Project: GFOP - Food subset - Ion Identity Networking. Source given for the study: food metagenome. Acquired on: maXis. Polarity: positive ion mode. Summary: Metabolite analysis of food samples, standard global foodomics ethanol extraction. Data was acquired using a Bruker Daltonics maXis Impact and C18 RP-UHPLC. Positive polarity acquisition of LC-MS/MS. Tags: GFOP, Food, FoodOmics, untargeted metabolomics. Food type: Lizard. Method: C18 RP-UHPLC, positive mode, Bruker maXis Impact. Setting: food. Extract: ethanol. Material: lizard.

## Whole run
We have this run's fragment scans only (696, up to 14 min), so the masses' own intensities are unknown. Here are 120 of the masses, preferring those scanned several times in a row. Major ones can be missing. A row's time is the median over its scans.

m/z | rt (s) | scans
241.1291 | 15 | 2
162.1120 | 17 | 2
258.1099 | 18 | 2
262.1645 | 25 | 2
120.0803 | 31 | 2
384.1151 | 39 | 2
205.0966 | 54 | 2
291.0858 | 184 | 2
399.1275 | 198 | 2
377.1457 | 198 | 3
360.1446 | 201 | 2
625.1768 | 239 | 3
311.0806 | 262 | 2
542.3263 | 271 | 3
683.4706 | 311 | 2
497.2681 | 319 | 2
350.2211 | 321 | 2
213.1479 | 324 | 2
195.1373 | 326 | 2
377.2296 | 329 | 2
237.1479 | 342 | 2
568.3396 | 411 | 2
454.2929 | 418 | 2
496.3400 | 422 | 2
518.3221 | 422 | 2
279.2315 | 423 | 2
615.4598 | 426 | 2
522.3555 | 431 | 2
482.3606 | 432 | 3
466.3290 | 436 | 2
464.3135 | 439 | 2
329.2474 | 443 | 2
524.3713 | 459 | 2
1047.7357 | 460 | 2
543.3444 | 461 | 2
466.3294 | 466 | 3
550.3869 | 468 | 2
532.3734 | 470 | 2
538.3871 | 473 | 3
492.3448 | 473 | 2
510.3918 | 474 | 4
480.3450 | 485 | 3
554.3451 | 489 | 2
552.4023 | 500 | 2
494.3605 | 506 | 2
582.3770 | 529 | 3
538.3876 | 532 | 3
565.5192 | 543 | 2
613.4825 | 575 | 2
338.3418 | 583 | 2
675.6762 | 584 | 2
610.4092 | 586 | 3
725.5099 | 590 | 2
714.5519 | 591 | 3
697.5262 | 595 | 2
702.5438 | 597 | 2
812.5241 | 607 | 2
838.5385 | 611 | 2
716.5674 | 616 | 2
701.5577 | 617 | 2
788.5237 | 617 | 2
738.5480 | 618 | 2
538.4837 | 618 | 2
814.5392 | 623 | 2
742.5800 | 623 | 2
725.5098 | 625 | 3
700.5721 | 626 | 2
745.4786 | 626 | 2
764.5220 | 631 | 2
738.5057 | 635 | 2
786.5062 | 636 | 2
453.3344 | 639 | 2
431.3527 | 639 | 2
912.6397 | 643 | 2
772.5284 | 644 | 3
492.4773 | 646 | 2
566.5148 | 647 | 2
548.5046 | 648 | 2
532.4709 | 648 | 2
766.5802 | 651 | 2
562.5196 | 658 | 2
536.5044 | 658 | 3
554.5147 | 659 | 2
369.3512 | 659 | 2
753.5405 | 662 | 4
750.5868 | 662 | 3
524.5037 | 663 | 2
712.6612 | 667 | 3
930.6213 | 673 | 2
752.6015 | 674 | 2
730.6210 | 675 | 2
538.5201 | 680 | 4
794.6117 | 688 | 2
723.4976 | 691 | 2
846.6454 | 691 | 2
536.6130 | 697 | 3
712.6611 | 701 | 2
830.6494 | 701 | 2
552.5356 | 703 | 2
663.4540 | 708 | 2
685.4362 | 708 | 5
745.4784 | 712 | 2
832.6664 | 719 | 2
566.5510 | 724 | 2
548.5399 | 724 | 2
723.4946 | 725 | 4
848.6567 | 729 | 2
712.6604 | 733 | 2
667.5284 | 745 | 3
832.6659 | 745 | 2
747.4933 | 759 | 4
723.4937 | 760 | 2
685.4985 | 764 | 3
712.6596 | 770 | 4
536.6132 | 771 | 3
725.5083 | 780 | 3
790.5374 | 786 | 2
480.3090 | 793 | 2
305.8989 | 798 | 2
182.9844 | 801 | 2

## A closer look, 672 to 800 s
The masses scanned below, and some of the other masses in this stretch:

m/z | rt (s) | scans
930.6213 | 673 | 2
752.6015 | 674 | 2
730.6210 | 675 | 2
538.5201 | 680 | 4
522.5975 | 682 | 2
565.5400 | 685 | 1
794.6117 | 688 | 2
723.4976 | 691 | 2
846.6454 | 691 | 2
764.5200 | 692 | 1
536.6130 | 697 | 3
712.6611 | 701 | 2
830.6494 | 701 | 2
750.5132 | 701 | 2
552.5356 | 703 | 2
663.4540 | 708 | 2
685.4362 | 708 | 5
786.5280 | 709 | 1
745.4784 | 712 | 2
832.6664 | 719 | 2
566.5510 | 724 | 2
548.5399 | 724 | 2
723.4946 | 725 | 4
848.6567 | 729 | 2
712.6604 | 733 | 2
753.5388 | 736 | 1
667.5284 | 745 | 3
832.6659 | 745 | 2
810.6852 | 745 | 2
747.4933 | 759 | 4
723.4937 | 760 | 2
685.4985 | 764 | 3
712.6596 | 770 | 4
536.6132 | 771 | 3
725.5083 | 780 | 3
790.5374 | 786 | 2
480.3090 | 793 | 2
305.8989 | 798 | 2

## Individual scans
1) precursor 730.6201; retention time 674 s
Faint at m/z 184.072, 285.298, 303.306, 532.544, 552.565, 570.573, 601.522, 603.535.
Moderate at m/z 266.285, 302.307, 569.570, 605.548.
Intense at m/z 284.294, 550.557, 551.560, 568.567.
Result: Neutral losses: C6H10O5 to 568.567, C6H12O6 to 550.557. Fragment formulas: 605.548 C39H73O4+, 568.567 C36H74NO3+, 284.294 C18H38NO+, 266.285 C18H36N+. Ion formula C42H84NO8+; adduct and structure open. Class: Sphingolipids.

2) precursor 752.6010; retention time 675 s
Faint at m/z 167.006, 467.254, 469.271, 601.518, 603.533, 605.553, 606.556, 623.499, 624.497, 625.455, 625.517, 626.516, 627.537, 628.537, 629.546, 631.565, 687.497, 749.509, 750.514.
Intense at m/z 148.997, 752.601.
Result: Ion formula C42H83NNaO8+; adduct and structure open. Another ion of the same compound would help confirm this.

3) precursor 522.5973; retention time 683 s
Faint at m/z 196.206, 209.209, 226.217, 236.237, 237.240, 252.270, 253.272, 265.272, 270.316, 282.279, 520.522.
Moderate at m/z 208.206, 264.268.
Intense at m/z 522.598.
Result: Best ion formula, uncertain: C36H76N+.

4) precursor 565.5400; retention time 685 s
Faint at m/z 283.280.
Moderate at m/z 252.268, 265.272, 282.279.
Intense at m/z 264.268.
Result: A weak lead: Cer 36:2;O2, C36H69NO3, [M+H]+. The selected precursor is its M+1 isotope peak.

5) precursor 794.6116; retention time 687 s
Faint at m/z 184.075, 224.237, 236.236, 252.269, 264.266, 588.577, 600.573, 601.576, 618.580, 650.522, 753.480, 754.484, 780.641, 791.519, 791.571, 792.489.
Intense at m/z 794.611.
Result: Neutral losses: C6H8O6 to 618.580. Likely the lipid HexCer 38:1;O3 (C44H85NO9, [M+Na]+). Another ion of the same compound would help confirm this.

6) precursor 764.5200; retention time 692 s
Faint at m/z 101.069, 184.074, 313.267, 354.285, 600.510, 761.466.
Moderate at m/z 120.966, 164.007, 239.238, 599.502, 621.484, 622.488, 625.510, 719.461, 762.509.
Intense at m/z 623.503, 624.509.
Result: Neutral losses: C2H7N to 719.461. Assigned product ions: 719.461 C41H68O8P+, 623.503 C41H67O4+. Best ion formula, uncertain: C43H75NO8P+.

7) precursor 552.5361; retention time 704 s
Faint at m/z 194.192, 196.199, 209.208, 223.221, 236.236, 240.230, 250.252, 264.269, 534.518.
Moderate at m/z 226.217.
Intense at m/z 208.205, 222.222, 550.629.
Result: Peaks explained: 222.222 C15H28N+, 208.205 C14H26N+. Best ion formula, uncertain: C35H70NO3+.

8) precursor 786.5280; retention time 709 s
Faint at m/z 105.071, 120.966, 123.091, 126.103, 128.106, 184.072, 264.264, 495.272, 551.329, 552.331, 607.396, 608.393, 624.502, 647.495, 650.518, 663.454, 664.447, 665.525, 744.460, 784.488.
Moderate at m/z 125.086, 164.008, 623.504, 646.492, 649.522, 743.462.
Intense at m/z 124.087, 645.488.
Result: Best ion formula, uncertain: C42H77NO10P+. This scan alone may not settle the call. Much of the strong signal is not assigned to this ion.

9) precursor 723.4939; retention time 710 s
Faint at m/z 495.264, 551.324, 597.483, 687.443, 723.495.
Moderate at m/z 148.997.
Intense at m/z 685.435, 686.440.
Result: Ion formula C41H72O8P+; adduct and structure open. This scan alone may not settle the call. Much of the strong signal is not assigned to this ion.

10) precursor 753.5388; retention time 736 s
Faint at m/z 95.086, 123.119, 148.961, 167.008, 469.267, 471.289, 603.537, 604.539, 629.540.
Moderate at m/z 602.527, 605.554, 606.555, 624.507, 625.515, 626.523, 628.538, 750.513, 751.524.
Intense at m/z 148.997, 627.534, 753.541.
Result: Assigned product ions: 469.267 C23H43NaO6P+, 167.008 C2H9NaO5P+, 148.997 C2H7NaO4P+. Ion C41H79NaO8P+, likely [M+Na]+ of C41H79O8P; structure open.

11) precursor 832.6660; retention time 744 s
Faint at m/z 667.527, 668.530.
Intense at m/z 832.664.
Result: Ion formula C48H91NNaO8+; adduct and structure open. Another ion of the same compound would help confirm this.

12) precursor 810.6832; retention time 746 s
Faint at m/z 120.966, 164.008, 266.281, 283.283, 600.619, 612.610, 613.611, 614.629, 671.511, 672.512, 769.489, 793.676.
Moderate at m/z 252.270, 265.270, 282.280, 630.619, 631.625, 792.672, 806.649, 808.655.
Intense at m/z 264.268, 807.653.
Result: Assigned ions: 630.619 C42H80NO2+, 613.611 C39H81O4+, 264.268 C18H34N+. Lipid: HexCer 18:1;O2/24:1 (C48H91NO8, [M+H]+).

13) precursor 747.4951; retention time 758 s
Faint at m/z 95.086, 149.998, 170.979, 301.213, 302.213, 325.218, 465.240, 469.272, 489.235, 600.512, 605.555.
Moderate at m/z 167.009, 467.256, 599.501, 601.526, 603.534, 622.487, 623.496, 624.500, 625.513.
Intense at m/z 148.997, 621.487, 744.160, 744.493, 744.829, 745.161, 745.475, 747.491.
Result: Best ion formula, uncertain: C41H73NaO8P+. This scan alone may not settle the call.

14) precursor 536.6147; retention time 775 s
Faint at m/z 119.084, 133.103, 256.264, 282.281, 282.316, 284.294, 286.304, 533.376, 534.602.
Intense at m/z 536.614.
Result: Ion formula C37H78N+; adduct and structure open. This scan alone may not settle the call.

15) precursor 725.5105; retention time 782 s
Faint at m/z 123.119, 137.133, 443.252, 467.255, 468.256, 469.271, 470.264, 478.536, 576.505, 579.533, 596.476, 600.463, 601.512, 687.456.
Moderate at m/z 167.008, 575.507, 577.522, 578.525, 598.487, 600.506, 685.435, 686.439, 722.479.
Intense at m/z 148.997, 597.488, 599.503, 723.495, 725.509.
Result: Ion formula C41H74O8P+; adduct and structure open. Another ion of the same compound would help confirm this.

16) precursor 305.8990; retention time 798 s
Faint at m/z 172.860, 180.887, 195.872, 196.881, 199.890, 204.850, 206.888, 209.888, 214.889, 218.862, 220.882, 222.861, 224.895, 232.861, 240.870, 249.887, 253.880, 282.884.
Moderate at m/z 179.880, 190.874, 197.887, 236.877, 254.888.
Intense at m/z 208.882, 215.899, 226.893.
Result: Reads as inorganic or metal-containing ion.

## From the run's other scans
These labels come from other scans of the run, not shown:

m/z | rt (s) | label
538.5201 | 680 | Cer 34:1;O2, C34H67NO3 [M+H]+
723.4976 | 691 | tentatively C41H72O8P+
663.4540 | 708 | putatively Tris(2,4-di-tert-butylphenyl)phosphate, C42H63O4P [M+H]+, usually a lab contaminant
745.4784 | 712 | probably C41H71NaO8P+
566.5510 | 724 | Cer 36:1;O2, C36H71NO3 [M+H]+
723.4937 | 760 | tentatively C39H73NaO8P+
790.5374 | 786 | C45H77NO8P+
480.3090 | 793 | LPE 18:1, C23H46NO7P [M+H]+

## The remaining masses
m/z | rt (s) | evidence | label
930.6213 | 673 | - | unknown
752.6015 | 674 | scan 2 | probably C42H83NNaO8+
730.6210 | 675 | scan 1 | C42H84NO8+
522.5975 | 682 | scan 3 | tentatively C36H76N+
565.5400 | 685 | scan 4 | perhaps an isotope peak of C36H70NO3+
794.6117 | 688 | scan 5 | likely HexCer 38:1;O3, C44H85NO9 [M+Na]+
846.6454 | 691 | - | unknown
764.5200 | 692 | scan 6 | tentatively C43H75NO8P+
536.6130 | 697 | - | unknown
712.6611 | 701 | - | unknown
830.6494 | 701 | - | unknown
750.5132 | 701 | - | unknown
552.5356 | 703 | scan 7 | tentatively C35H70NO3+
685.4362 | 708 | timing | probably [M+Na]+ of the molecule that gives 663.4540 (putatively Tris(2,4-di-tert-butylphenyl)phosphate), usually a lab contaminant
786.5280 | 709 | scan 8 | tentatively C42H77NO10P+ (the spectrum may be mixed)
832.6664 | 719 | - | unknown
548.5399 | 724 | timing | probably [M+H-H2O]+ of the molecule that gives 566.5510 (Cer 36:1;O2)
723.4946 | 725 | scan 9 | probably C41H72O8P+ (the spectrum may be mixed)
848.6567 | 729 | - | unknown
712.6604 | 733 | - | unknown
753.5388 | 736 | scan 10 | probably C41H79O8P [M+Na]+
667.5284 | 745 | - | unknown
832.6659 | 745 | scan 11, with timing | probably [M+Na]+ of the molecule that gives 810.6852 (HexCer 18:1;O2/24:1)
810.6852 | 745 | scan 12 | HexCer 18:1;O2/24:1, C48H91NO8 [M+H]+
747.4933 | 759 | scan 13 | tentatively C41H73NaO8P+
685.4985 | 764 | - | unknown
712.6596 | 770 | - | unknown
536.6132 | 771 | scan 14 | probably C37H78N+
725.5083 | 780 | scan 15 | probably C41H74O8P+
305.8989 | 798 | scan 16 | probably an inorganic or metal-containing ion

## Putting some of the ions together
- At 708 s, 2 masses probably come from one molecule, putatively Tris(2,4-di-tert-butylphenyl)phosphate (C42H63O4P), usually a lab contaminant: 663.4540 [M+H]+ and 685.4362 [M+Na]+.
- At 724 s, 2 masses probably come from one molecule, Cer 36:1;O2 (C36H71NO3): 566.5510 [M+H]+ and 548.5399 [M+H-H2O]+.
- At 745 s, 2 masses probably come from one molecule, HexCer 18:1;O2/24:1 (C48H91NO8): 810.6852 [M+H]+ and 832.6659 [M+Na]+.